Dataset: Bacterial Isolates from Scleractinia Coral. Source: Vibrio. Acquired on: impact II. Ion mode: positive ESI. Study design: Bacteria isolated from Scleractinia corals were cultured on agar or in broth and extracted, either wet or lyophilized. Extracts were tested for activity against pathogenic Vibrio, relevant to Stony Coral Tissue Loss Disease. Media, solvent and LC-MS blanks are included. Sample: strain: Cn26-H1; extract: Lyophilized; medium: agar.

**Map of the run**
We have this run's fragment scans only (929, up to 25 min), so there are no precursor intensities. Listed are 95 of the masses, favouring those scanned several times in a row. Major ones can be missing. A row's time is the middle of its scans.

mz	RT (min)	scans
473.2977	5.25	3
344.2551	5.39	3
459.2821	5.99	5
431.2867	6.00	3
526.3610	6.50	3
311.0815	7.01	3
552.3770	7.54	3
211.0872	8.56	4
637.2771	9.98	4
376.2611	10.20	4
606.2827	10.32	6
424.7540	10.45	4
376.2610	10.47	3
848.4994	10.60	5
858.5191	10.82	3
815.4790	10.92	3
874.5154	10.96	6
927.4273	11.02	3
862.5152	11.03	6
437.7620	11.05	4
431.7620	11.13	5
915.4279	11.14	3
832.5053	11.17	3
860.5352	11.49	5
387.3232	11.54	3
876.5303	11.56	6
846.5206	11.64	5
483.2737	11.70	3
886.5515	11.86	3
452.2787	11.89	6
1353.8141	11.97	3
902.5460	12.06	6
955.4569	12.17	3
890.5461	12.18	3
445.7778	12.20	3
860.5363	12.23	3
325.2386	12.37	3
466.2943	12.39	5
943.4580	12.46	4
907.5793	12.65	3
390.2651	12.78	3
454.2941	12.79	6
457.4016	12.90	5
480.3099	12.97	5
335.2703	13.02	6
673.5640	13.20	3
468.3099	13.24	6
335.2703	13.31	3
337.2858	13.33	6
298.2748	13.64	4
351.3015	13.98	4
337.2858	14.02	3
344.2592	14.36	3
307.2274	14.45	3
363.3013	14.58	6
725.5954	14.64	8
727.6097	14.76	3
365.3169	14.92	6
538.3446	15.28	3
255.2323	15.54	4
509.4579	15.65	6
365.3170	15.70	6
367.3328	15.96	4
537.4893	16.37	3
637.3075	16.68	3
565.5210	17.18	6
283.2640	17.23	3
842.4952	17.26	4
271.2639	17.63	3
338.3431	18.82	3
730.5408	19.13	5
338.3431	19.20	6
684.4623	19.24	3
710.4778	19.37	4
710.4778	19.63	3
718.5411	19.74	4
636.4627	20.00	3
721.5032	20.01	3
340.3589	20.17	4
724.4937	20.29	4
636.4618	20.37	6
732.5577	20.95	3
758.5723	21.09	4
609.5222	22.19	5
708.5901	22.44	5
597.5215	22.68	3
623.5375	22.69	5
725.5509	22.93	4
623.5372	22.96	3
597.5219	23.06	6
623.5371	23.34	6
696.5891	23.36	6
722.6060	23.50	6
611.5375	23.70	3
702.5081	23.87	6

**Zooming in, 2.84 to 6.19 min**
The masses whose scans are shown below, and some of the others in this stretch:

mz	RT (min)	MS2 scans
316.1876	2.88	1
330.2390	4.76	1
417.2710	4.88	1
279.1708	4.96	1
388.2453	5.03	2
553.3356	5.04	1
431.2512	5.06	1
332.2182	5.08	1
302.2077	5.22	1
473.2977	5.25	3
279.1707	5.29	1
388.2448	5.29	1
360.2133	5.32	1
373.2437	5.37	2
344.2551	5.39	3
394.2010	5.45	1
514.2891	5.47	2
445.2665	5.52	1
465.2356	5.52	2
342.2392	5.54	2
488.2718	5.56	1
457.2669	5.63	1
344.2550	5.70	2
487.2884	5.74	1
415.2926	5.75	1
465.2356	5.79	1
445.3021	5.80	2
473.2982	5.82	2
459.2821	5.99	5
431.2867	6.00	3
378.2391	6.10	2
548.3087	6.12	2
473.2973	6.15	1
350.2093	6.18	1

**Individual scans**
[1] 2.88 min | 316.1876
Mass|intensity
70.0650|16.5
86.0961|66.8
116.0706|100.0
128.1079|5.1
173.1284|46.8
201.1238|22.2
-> Ion C14H26N3O5+, likely [M+H]+ of C14H25N3O5; structure open. Likely class: Carboxylic acids and derivatives.
Structure candidates for C14H25N3O5 [M+H]+, most likely first: Ser-Ile-Pro, CCC(C)C(NC(=O)C(N)CO)C(=O)N1CCCC1C(=O)O 0.22; Ser-Leu-Pro, CC(C)CC(NC(=O)C(N)CO)C(=O)N1CCCC1C(=O)O 0.17; none of these 0.61
Fragment ions: 70.0650 C4H8N+; 86.0961 C5H12N+; 116.0706 C5H10NO2+; 173.1284 C8H17N2O2+; 201.1238 C9H17N2O3+

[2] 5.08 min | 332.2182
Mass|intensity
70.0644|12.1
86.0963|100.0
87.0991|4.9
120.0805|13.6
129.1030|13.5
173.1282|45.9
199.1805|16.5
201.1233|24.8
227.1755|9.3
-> Ion C15H30N3O5+, likely [M+H]+ of C15H29N3O5; structure open. Likely class: Carboxylic acids and derivatives.
Structure candidates for C15H29N3O5 [M+H]+, most likely first: Ser-Ile-Ile, CCC(C)C(NC(=O)C(NC(=O)C(N)CO)C(C)CC)C(=O)O 0.16; Ser-Ile-Leu, CCC(C)C(NC(=O)C(N)CO)C(=O)NC(CC(C)C)C(=O)O 0.10; Ser-Leu-Leu, CC(C)CC(NC(=O)C(CC(C)C)NC(=O)C(N)CO)C(=O)O 0.04; Ser-Leu-Ile, CCC(C)C(NC(=O)C(CC(C)C)NC(=O)C(N)CO)C(=O)O 0.04; none of these 0.66
Fragment ions: 70.0644 C4H8N+; 86.0963 C5H12N+; 120.0805 C8H10N+; 129.1030 C6H13N2O+; 173.1282 C8H17N2O2+; 199.1805 C11H23N2O+; 201.1233 C9H17N2O3+; 227.1755 C12H23N2O2+

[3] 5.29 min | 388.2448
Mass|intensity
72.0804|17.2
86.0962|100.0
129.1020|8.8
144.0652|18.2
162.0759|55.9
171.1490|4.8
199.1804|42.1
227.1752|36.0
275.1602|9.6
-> Ion C18H34N3O6+, likely [M+H]+ of C18H33N3O6; structure open.
Fragment ions: 72.0804 C4H10N+; 86.0962 C5H12N+; 129.1020 C6H13N2O+; 144.0652 C6H10NO3+; 162.0759 C6H12NO4+; 171.1490 C9H19N2O+; 199.1804 C11H23N2O+; 227.1752 C12H23N2O2+; 275.1602 C12H23N2O5+

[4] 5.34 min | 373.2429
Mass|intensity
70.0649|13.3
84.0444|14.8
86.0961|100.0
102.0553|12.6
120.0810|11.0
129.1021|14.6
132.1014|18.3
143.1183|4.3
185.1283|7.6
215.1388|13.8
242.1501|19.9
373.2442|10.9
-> Small ions: 129.1021 C6H13N2O+, 120.0810 C8H10N+, 102.0553 C4H8NO2+, 86.0961 C5H12N+, 84.0444 C4H6NO+, 70.0649 C4H8N+. Often a marker: 86.0961 (leucine or isoleucine immonium); isomers are possible.

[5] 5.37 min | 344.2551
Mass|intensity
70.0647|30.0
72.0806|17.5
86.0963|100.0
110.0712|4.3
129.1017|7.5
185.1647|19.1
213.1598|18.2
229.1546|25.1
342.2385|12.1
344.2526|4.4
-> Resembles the [M+H]+ spectrum of diprotin A (CCC(C)C(N)C(=O)N1CCCC1C(=O)NC(C(=O)O)C(C)CC, m/z 342.2387); the precursor differs by +H2. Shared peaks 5, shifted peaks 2. That gives C17H33N3O4 ([M+H]+). The link is tentative.
Fragment ions: 70.0647 C4H8N+; 72.0806 C4H10N+; 86.0963 C5H12N+; 129.1017 C6H13N2O+; 185.1647 C10H21N2O+; 213.1598 C11H21N2O2+; 229.1546 C11H21N2O3+; 344.2526 C17H34N3O4+ (precursor)

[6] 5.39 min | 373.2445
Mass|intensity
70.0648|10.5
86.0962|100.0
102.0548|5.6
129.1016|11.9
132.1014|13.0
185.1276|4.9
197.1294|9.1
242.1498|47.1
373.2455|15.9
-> Ion C17H33N4O5+, likely [M+H]+ of C17H32N4O5; structure open.
Fragment ions: 70.0648 C4H8N+; 86.0962 C5H12N+; 102.0548 C4H8NO2+; 129.1016 C6H13N2O+; 132.1014 C6H14NO2+; 185.1276 C9H17N2O2+; 242.1498 C11H20N3O3+; 373.2455 C17H33N4O5+ (precursor)

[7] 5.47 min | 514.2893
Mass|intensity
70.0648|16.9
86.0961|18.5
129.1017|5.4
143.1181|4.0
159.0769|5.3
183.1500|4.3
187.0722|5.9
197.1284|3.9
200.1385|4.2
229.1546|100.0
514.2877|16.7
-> Ion formula C23H40N5O8+; adduct and structure open.
Fragment ions: 70.0648 C4H8N+; 86.0961 C5H12N+; 129.1017 C6H13N2O+; 143.1181 C7H15N2O+; 159.0769 C6H11N2O3+; 183.1500 C10H19N2O+; 200.1385 C9H18N3O2+; 229.1546 C11H21N2O3+; 514.2877 C23H40N5O8+ (precursor)

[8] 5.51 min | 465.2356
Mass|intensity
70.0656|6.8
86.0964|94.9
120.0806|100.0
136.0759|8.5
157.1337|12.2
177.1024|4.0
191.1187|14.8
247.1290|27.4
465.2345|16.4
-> Ion formula C22H33N4O7+; adduct and structure open. Likely class: Polypeptides.
Fragment ions: 70.0656 C4H8N+; 86.0964 C5H12N+; 120.0806 C8H10N+; 136.0759 C8H10NO+; 157.1337 C8H17N2O+; 177.1024 C10H13N2O+; 247.1290 C10H19N2O5+; 465.2345 C22H33N4O7+ (precursor)

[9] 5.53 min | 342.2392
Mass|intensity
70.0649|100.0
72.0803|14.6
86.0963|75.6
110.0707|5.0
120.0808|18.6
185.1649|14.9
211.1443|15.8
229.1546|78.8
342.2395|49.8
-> [M+H]+ of C17H31N3O4: diprotin A, CCC(C)C(N)C(=O)N1CCCC1C(=O)NC(C(=O)O)C(C)CC, or an isomer much like it. Likely class: Carboxylic acids and derivatives.
Structure candidates for C17H31N3O4 [M+H]+, most likely first: diprotin A, CCC(C)C(N)C(=O)N1CCCC1C(=O)NC(C(=O)O)C(C)CC 0.15; Leu-Pro-Ile, CCC(C)C(NC(=O)C1CCCN1C(=O)C(N)CC(C)C)C(=O)O 0.04; Ile-Pro-Leu, CCC(C)C(N)C(=O)N1CCCC1C(=O)NC(CC(C)C)C(=O)O 0.04; none of these 0.77
Fragment ions: 70.0649 C4H8N+; 72.0803 C4H10N+; 86.0963 C5H12N+; 110.0707 C5H8N3+; 120.0808 C8H10N+; 185.1649 C10H21N2O+; 211.1443 C11H19N2O2+; 229.1546 C11H21N2O3+; 342.2395 C17H32N3O4+ (precursor)

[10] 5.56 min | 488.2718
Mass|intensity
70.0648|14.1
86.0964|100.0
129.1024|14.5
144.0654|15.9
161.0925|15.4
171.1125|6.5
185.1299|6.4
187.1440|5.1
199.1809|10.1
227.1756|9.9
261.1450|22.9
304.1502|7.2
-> Small ions: 144.0654 C6H10NO3+, 129.1024 C6H13N2O+, 86.0964 C5H12N+, 70.0648 C4H8N+. Often a marker: 86.0964 (leucine or isoleucine immonium); isomers are possible.

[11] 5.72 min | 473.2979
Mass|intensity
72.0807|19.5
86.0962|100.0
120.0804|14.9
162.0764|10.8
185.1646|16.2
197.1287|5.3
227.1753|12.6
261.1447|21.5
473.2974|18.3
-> Ion C22H41N4O7+, likely [M+H]+ of C22H40N4O7; structure open.
Fragment ions: 72.0807 C4H10N+; 86.0962 C5H12N+; 120.0804 C8H10N+; 162.0764 C6H12NO4+; 185.1646 C10H21N2O+; 197.1287 C10H17N2O2+; 227.1753 C12H23N2O2+; 261.1447 C11H21N2O5+; 473.2974 C22H41N4O7+ (precursor)

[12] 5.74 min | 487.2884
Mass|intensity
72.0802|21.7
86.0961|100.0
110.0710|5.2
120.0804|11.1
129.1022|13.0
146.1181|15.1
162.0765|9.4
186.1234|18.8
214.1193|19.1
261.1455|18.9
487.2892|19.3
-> Small ions: 146.1181 C7H16NO2+, 129.1022 C6H13N2O+, 120.0804 C8H10N+, 110.0710 C5H8N3+, 86.0961 C5H12N+, 72.0802 C4H10N+. Often a marker: 86.0961 (leucine or isoleucine immonium); isomers are possible. Ranked ion formulas (unconfirmed): C21H39N6O7+ 0.17.

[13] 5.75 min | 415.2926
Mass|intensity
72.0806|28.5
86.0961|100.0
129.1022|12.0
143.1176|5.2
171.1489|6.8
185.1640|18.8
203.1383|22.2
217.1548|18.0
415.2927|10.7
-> Ion formula probably C20H39N4O5+.
Fragment ions: 72.0806 C4H10N+; 86.0961 C5H12N+; 129.1022 C6H13N2O+; 143.1176 C7H15N2O+; 171.1489 C9H19N2O+; 185.1640 C10H21N2O+; 203.1383 C9H19N2O3+; 217.1548 C10H21N2O3+; 415.2927 C20H39N4O5+ (precursor)

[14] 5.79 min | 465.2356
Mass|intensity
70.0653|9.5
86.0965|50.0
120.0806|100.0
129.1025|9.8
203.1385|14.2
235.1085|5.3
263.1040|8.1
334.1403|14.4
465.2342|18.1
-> Ion C22H33N4O7+, likely [M+H]+ of C22H32N4O7; structure open. Likely class: Polypeptides.
Structure candidates for C22H32N4O7 [M+H]+, most likely first: CC(C)CC(NC(=O)C(CC(=O)O)NC(=O)C(N)Cc1ccccc1)C(=O)NC(C)C(=O)O (in silico) 0.16; CCC(C)C(NC(=O)C(CC(=O)O)NC(=O)C(N)Cc1ccccc1)C(=O)NC(C)C(=O)O (in silico) 0.04; none of these 0.80
Fragment ions: 70.0653 C4H8N+; 86.0965 C5H12N+; 120.0806 C8H10N+; 129.1025 C6H13N2O+; 203.1385 C9H19N2O3+; 235.1085 C12H15N2O3+; 334.1403 C16H20N3O5+; 465.2342 C22H33N4O7+ (precursor)

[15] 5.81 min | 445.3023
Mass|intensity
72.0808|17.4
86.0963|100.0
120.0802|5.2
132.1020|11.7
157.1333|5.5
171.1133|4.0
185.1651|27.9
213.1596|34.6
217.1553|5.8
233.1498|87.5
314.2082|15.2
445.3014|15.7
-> Ion C21H41N4O6+, likely [M+H]+ of C21H40N4O6; structure open.
Fragment ions: 72.0808 C4H10N+; 86.0963 C5H12N+; 120.0802 C8H10N+; 132.1020 C6H14NO2+; 157.1333 C8H17N2O+; 185.1651 C10H21N2O+; 213.1596 C11H21N2O2+; 217.1553 C10H21N2O3+; 233.1498 C10H21N2O4+; 445.3014 C21H41N4O6+ (precursor)

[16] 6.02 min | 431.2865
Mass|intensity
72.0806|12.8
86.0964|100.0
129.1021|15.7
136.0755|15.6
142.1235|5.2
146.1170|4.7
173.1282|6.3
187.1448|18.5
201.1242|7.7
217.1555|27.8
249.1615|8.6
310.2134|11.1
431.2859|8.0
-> Ion formula probably C20H39N4O6+.
Fragment ions: 72.0806 C4H10N+; 86.0964 C5H12N+; 129.1021 C6H13N2O+; 136.0755 C8H10NO+; 146.1170 C7H16NO2+; 173.1282 C8H17N2O2+; 187.1448 C9H19N2O2+; 431.2859 C20H39N4O6+ (precursor)

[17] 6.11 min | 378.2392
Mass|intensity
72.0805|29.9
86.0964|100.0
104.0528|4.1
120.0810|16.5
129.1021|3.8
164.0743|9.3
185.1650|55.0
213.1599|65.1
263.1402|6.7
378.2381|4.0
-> Ion C20H32N3O4+, likely [M+H]+ of C20H31N3O4; structure open. Likely class: Polypeptides.
Structure candidates for C20H31N3O4 [M+H]+, most likely first: Ile-Val-Phe, CCC(C)C(N)C(=O)NC(C(=O)NC(Cc1ccccc1)C(=O)O)C(C)C 0.44; Leu-Val-Phe, CC(C)CC(N)C(=O)NC(C(=O)NC(Cc1ccccc1)C(=O)O)C(C)C 0.04; Val-Ile-Phe, CCC(C)C(NC(=O)C(N)C(C)C)C(=O)NC(Cc1ccccc1)C(=O)O 0.03; none of these 0.49
Fragment ions: 72.0805 C4H10N+; 86.0964 C5H12N+; 120.0810 C8H10N+; 185.1650 C10H21N2O+; 213.1599 C11H21N2O2+; 378.2381 C20H32N3O4+ (precursor)

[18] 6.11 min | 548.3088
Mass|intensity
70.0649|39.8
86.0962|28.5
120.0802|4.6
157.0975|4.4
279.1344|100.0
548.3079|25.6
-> Ion formula C27H42N5O7+; adduct and structure open. Likely class: Polypeptides.
Fragment ions: 70.0649 C4H8N+; 86.0962 C5H12N+; 120.0802 C8H10N+; 157.0975 C7H13N2O2+; 279.1344 C14H19N2O4+; 548.3079 C27H42N5O7+ (precursor)

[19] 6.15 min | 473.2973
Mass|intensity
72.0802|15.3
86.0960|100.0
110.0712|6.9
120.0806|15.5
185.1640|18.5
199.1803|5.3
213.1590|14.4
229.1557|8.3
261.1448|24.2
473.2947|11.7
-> Ion C22H41N4O7+, likely [M+H]+ of C22H40N4O7; structure open.
Fragment ions: 72.0802 C4H10N+; 86.0960 C5H12N+; 110.0712 C5H8N3+; 120.0806 C8H10N+; 185.1640 C10H21N2O+; 199.1803 C11H23N2O+; 213.1590 C11H21N2O2+; 261.1448 C11H21N2O5+; 473.2947 C22H41N4O7+ (precursor)

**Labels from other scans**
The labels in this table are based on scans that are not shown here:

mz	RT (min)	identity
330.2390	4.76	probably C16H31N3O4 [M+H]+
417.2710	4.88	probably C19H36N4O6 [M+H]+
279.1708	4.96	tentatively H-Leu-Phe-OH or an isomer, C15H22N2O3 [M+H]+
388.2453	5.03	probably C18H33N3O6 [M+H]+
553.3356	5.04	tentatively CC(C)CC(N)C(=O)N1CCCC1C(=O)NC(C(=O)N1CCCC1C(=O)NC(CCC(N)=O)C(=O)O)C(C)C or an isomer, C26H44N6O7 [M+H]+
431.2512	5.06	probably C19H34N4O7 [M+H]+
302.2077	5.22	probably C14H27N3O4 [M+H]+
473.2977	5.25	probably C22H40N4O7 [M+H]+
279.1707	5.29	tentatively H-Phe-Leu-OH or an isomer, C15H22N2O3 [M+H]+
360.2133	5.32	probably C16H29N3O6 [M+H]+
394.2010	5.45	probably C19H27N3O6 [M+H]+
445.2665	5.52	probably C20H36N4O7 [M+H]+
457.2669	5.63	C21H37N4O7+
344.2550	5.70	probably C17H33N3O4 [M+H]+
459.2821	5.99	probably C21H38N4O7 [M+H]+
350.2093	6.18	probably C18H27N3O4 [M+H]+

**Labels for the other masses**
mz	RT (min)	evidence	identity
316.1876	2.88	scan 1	probably C14H25N3O5 [M+H]+
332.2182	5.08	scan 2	probably C15H29N3O5 [M+H]+
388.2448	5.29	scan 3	probably C18H33N3O6 [M+H]+
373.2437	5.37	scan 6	probably C17H32N4O5 [M+H]+
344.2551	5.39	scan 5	probably C17H33N3O4 [M+H]+
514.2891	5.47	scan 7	C23H40N5O8+
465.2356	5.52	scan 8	C22H33N4O7+
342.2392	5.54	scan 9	diprotin A or an isomer, C17H31N3O4 [M+H]+
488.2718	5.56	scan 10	unknown
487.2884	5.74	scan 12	unknown
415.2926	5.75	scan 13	tentatively C20H39N4O5+
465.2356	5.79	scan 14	probably C22H32N4O7 [M+H]+
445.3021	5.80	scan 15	probably C21H40N4O6 [M+H]+
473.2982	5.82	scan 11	probably C22H40N4O7 [M+H]+
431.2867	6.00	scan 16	tentatively C20H39N4O6+
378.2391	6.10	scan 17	probably C20H31N3O4 [M+H]+
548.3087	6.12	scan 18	C27H42N5O7+
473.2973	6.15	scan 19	probably C22H40N4O7 [M+H]+